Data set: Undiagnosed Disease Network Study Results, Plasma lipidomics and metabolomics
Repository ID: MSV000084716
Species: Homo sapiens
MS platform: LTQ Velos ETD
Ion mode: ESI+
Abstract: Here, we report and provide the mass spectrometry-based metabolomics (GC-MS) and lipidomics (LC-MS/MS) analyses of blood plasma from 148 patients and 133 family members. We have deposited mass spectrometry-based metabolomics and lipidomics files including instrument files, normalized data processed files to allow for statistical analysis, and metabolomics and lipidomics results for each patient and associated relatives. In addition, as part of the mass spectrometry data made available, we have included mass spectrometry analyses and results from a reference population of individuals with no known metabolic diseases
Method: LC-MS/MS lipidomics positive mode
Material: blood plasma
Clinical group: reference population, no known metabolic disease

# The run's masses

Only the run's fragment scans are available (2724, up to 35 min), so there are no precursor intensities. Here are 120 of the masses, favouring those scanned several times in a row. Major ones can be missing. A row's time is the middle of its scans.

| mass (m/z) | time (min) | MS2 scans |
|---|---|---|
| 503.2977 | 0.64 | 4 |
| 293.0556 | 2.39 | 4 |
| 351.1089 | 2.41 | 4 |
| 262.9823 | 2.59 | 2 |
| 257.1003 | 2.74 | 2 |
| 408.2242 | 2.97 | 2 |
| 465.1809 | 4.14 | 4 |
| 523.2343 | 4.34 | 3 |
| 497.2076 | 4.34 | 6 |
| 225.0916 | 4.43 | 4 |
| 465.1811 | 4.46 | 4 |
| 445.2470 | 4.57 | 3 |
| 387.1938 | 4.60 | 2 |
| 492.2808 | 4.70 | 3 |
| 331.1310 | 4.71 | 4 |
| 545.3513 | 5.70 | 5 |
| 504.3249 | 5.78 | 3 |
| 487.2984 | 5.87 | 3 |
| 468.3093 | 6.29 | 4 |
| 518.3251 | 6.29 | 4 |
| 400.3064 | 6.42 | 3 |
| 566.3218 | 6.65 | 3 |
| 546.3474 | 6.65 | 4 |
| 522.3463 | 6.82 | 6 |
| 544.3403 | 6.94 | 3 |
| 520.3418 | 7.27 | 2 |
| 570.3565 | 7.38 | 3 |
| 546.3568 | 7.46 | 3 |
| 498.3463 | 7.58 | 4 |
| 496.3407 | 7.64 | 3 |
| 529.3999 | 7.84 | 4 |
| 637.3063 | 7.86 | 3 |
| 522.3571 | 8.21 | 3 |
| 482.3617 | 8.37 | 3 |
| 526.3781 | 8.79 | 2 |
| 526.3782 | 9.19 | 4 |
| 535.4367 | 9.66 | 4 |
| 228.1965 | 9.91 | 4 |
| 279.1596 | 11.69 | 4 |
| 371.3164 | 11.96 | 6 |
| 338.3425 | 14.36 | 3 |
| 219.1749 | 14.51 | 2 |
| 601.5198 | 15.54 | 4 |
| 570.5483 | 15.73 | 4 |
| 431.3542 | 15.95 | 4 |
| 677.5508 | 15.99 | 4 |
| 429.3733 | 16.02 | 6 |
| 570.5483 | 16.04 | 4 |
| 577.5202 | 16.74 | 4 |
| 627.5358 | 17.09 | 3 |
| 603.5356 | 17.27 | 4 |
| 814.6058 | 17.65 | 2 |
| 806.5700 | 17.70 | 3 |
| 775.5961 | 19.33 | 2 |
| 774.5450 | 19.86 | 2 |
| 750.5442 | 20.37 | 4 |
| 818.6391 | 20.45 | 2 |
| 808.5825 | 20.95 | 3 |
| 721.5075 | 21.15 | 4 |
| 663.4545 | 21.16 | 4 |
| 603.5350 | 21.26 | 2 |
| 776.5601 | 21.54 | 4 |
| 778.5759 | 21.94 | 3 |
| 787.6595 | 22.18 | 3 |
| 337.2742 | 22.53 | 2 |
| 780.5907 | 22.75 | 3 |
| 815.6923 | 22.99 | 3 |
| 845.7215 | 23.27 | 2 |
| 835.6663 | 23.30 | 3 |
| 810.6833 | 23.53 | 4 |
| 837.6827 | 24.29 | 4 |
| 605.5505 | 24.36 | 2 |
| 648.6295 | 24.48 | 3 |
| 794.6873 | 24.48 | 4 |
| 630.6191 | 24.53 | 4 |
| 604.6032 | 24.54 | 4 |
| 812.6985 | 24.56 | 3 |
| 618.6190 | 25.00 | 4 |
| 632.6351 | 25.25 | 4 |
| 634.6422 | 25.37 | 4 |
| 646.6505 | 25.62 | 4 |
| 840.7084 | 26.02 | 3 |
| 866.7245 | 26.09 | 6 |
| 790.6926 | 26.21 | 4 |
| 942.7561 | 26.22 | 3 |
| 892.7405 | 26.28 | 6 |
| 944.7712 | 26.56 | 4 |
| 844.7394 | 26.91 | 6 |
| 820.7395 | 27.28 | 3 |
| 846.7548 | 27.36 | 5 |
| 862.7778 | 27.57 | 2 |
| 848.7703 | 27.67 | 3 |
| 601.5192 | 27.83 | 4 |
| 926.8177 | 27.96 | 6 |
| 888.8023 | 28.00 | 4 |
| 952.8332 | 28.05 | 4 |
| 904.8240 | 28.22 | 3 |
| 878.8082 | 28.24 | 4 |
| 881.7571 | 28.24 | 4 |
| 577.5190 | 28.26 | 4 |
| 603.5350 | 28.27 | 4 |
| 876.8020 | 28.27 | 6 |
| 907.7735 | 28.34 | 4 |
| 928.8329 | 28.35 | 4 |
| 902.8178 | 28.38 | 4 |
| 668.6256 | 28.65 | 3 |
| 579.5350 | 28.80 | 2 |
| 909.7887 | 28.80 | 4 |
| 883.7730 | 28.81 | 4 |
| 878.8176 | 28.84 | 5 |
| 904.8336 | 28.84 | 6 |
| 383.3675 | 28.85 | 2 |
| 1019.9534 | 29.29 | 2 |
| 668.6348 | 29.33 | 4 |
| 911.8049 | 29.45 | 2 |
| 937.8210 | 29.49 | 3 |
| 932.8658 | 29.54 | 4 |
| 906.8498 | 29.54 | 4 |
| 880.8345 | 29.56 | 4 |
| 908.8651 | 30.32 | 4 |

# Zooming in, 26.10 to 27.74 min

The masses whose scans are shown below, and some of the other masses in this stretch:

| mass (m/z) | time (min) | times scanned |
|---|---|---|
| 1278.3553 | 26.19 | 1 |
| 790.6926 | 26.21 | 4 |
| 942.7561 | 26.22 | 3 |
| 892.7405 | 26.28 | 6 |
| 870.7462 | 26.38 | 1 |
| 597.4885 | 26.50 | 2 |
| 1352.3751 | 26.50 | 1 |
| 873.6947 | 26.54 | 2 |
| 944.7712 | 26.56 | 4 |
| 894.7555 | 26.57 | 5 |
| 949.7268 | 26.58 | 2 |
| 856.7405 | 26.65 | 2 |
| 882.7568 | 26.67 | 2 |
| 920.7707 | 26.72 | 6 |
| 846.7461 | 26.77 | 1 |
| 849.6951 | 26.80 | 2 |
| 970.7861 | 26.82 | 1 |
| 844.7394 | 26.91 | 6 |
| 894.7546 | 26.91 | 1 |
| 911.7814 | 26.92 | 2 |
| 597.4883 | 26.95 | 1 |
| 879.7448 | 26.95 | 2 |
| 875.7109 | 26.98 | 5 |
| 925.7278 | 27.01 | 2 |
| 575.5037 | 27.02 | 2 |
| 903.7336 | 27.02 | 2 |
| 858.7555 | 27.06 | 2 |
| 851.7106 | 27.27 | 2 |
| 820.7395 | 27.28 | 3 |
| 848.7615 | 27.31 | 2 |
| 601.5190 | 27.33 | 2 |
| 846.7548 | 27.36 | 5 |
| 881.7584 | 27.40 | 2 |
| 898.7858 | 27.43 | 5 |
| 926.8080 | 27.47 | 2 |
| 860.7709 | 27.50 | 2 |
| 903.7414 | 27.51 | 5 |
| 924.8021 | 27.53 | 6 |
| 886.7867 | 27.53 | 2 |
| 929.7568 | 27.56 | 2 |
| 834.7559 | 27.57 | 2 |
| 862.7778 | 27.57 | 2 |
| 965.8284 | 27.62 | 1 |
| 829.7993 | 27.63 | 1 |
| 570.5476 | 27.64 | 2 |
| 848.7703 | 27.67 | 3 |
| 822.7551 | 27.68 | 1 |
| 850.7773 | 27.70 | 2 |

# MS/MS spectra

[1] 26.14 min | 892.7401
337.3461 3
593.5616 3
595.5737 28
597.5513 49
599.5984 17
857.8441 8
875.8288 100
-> Best ion formula, uncertain: C57H98NO6+. Some main peaks are unassigned, so the spectrum may be mixed.

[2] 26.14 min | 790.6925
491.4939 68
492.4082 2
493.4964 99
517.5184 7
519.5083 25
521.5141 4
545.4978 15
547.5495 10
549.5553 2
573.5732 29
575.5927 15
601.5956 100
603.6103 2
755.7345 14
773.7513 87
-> Composition C49H92NO6+; not identified further. A better scan would help confirm this.

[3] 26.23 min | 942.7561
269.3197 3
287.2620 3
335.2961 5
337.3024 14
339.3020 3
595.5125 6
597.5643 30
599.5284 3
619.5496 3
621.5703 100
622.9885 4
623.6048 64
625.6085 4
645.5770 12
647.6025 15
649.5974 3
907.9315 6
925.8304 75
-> Best ion formula, uncertain: C61H100NO6+. A better scan would help confirm this.

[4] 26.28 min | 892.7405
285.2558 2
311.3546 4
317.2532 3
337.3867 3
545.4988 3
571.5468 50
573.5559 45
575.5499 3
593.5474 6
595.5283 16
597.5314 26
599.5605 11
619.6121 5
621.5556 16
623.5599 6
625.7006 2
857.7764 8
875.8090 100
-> Composition C57H98NO6+; not identified further. A better scan would help confirm this.

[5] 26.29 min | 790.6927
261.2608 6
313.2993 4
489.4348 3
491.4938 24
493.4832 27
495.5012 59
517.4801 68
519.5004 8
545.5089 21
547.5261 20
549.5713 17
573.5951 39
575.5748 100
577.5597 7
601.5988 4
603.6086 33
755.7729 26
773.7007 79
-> Best ion formula, uncertain: C49H92NO6+.

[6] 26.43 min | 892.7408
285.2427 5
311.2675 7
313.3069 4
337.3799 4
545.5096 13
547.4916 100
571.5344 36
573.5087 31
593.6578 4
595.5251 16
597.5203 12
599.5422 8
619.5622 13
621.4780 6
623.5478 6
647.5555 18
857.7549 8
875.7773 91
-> Best ion formula, uncertain: C57H98NO6+.

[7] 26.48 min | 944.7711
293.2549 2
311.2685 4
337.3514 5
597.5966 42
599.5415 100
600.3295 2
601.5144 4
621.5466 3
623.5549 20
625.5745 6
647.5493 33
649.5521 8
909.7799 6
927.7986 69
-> Best ion formula, uncertain: C61H102NO6+.
Peak formulas, by exact mass: 597.5966 C42H77O+ | 599.5415 C40H71O3+ | 623.5549 C46H71+ | 625.5745 C46H73+ | 647.5493 C40H73NO5+•

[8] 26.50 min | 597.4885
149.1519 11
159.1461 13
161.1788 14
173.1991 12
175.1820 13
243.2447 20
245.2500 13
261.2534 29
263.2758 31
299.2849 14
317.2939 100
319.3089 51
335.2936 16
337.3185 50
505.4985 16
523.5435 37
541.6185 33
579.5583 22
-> Composition C39H65O4+; not identified further. A better scan would help confirm this. Some main peaks are unassigned, so the spectrum may be mixed.

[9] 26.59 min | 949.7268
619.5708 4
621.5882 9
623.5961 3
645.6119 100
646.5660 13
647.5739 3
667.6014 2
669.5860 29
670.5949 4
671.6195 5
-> Best ion formula, uncertain: C61H98NaO6+. A better scan would help confirm this.

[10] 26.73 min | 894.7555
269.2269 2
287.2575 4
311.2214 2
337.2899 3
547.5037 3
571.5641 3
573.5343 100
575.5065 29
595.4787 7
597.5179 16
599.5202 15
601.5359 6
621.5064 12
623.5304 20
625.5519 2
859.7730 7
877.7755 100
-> Best ion formula, uncertain: C57H100NO6+.
Peak formulas, by exact mass: 575.5065 C37H67O4+ | 601.5359 C43H69O+ | 623.5304 C41H69NO3+•

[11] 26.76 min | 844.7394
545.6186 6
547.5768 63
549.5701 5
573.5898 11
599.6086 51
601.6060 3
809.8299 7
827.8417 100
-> Best ion formula, uncertain: C53H98NO6+.

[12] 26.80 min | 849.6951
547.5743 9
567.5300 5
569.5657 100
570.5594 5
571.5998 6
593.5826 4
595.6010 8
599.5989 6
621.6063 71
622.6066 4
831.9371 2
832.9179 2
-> Best ion formula, uncertain: C53H94NaO6+.
Peak formulas, by exact mass: 595.6010 C39H79O3+ | 599.5989 C38H79O4+

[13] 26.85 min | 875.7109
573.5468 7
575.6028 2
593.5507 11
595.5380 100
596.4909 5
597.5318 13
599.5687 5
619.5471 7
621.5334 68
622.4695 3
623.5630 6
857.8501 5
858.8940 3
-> Composition C55H96NaO6+; not identified further. A better scan would help confirm this.

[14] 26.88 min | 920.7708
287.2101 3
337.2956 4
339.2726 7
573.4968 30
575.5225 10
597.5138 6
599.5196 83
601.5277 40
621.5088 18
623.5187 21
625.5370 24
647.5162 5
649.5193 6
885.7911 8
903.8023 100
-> Best ion formula, uncertain: C59H102NO6+. Class: Glycerolipids.
Peak formulas, by exact mass: 599.5196 C43H67O+ | 621.5088 C38H69O6+ | 649.5193 C43H69O4+

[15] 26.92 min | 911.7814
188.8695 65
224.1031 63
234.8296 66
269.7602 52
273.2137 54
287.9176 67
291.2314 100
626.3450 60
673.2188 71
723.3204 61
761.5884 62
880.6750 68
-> Best ion formula, uncertain: C57H103N2O6+. Another ion of the same compound would help confirm this.

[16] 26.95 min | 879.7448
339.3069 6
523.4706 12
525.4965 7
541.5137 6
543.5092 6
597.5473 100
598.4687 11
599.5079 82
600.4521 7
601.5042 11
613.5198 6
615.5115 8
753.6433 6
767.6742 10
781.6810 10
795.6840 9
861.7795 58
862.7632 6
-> Best ion formula, uncertain: C57H99O6+.

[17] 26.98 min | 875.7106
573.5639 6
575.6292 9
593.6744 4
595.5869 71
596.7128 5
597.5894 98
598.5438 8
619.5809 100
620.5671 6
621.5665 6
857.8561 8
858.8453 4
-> Best ion formula, uncertain: C55H96NaO6+. A better scan would help confirm this.

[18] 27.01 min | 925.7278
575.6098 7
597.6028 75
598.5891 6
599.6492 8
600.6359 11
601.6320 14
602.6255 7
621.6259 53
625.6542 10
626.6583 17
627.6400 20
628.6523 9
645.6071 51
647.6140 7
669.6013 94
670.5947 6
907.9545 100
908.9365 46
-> Composition C59H98NaO6+; not identified further. A better scan would help confirm this.

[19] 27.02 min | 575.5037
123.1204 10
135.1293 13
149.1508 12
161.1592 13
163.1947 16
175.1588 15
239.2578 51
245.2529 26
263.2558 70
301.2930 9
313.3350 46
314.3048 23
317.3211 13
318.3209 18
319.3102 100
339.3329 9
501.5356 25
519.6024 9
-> Composition C37H67O4+; not identified further. A better scan would help confirm this. Some main peaks are unassigned, so the spectrum may be mixed.

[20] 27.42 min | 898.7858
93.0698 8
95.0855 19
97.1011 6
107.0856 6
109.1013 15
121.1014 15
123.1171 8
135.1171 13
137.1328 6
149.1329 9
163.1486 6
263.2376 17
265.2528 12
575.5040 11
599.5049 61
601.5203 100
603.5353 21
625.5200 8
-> Level 3: TG 54:5 | C57H100O6 | [M+NH4]+.
Peak formulas, by exact mass: 93.0698 C7H9+ | 95.0855 C7H11+ | 97.1011 C7H13+ | 107.0856 C8H11+ | 109.1013 C8H13+ | 121.1014 C9H13+ | 123.1171 C9H15+ | 135.1171 C10H15+ | 137.1328 C10H17+ | 149.1329 C11H17+ | 163.1486 C12H19+ | 263.2376 C18H31O+ | 265.2528 C18H33O+ | 575.5040 C37H67O4+ | 599.5049 C39H67O4+ | 601.5203 C39H69O4+ | 603.5353 C39H71O4+ | 625.5200 C41H69O4+

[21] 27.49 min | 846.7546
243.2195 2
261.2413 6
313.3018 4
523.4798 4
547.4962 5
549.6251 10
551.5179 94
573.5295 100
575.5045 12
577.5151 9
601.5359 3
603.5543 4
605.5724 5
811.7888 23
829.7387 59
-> Best ion formula, uncertain: C53H100NO6+.

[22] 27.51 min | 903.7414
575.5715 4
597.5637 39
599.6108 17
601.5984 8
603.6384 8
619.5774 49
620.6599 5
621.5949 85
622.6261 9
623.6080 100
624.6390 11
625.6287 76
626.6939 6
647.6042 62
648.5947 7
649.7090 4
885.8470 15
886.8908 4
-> Comes out with scan 20, and together they fit one molecule, C57H100O6, as [M+NH4]+ there and [M+Na]+ here. So this ion is probably C57H100NaO6+.
Peak formulas, by exact mass: 597.5637 C41H73O2+ | 599.6108 C40H80NaO+ | 619.5774 C42H76NaO+ | 621.5949 C42H78NaO+

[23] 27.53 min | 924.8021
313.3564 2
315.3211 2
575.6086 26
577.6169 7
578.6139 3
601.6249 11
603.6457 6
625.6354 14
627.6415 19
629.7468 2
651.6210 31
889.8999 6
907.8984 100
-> Composition C59H106NO6+; not identified further. A better scan would help confirm this.

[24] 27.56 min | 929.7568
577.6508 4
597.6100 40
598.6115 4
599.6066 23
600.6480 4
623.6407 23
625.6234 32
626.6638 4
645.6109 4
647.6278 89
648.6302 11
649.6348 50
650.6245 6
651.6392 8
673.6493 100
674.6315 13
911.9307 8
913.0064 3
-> Composition C59H102NaO6+; not identified further. A better scan would help confirm this.

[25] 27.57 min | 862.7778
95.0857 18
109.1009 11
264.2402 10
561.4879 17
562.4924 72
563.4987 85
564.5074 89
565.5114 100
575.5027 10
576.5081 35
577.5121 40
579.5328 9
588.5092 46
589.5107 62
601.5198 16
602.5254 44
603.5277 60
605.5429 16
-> Best ion formula, uncertain: C54H102NO6+. The selected precursor is its M+2 isotope peak.

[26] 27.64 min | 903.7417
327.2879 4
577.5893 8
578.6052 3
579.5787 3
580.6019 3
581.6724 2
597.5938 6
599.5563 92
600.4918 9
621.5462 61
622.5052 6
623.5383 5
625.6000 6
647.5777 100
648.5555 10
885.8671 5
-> This mass peaks at the same time as that of scan 20, and the two masses fit one molecule, C57H100O6, as [M+NH4]+ there and [M+Na]+ here. The ion is then C57H100NaO6+.
Peak formulas, by exact mass: 597.5938 C40H78NaO+

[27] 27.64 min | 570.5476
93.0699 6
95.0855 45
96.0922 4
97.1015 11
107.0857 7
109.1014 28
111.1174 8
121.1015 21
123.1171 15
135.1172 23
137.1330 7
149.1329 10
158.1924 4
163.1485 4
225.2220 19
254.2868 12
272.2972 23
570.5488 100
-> Low-mass fragments fit 163.1485 C12H19+, 149.1329 C11H17+, 137.1330 C10H17+, 135.1172 C10H15+, 123.1171 C9H15+, 121.1015 C9H13+, 111.1174 C8H15+, 109.1014 C8H13+, 107.0857 C8H11+, 97.1015 C7H13+, 95.0855 C7H11+, 93.0699 C7H9+.

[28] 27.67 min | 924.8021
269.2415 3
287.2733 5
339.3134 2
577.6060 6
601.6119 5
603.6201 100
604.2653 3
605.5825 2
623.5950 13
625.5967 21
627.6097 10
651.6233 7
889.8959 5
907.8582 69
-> Composition C59H106NO6+; not identified further. A better scan would help confirm this.

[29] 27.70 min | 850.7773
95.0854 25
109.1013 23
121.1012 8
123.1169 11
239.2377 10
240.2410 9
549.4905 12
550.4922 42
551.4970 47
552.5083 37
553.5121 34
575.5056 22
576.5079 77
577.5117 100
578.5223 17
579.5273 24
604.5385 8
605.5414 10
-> Composition C53H102NO6+; not identified further. The selected precursor is its M+2 isotope peak.

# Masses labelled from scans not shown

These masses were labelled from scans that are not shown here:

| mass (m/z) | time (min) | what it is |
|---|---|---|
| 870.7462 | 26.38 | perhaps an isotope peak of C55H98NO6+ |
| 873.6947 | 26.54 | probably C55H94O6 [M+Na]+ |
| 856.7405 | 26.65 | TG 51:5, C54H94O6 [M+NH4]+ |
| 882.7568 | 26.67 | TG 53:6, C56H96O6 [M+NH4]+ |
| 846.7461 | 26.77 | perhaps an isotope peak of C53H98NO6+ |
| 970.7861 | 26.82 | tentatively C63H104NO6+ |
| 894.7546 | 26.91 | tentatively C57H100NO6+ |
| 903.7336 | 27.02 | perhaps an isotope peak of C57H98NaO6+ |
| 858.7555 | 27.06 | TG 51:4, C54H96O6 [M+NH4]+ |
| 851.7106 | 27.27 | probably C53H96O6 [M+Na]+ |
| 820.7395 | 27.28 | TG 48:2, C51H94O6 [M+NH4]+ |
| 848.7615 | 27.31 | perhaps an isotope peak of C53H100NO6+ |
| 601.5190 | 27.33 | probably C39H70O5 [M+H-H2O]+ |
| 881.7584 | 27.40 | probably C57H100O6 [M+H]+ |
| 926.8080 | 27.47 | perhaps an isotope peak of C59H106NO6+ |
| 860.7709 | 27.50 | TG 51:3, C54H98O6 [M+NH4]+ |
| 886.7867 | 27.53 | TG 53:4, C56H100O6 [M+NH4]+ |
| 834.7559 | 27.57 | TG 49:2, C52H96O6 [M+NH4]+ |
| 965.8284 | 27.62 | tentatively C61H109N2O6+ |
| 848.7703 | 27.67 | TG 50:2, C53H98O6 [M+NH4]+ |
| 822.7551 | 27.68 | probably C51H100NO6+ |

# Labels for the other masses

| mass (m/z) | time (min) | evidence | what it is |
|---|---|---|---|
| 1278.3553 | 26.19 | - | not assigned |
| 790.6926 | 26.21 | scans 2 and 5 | probably C49H92NO6+ |
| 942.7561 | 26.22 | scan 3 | tentatively C61H100NO6+ |
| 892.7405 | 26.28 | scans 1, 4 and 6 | tentatively C57H98NO6+ (the spectrum may be mixed) |
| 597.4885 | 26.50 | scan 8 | probably C39H65O4+ (the spectrum may be mixed) |
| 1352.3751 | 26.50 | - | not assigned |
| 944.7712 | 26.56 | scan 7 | tentatively C61H102NO6+ |
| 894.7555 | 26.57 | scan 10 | tentatively C57H100NO6+ |
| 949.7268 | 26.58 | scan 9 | tentatively C61H98NaO6+ |
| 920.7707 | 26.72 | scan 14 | tentatively C59H102NO6+ |
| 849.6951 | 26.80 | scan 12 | tentatively C53H94NaO6+ |
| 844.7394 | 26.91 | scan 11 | tentatively C53H98NO6+ |
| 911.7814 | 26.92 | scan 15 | tentatively C57H103N2O6+ |
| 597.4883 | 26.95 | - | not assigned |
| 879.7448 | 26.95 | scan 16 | tentatively C57H99O6+ |
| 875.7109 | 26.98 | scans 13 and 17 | probably C55H96NaO6+ |
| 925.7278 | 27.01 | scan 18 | probably C59H98NaO6+ |
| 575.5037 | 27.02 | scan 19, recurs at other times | probably C37H67O4+ (the spectrum may be mixed) (perhaps background, or a peak's tail) |
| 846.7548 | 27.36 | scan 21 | tentatively C53H100NO6+ |
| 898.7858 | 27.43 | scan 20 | TG 54:5, C57H100O6 [M+NH4]+ |
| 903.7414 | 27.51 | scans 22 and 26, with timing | probably [M+Na]+ of the molecule that gives 898.7858 (TG 54:5) |
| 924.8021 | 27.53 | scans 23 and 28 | probably C59H106NO6+ |
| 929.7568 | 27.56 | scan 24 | probably C59H102NaO6+ |
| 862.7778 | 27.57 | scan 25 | perhaps an isotope peak of C54H102NO6+ |
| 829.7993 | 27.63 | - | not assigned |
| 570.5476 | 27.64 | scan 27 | not assigned |
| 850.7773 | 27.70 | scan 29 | perhaps an isotope peak of C53H102NO6+ |

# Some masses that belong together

- At 27.43 min, 2 masses probably come from one molecule, TG 54:5 (C57H100O6): 898.7858 [M+NH4]+ and 903.7414 [M+Na]+.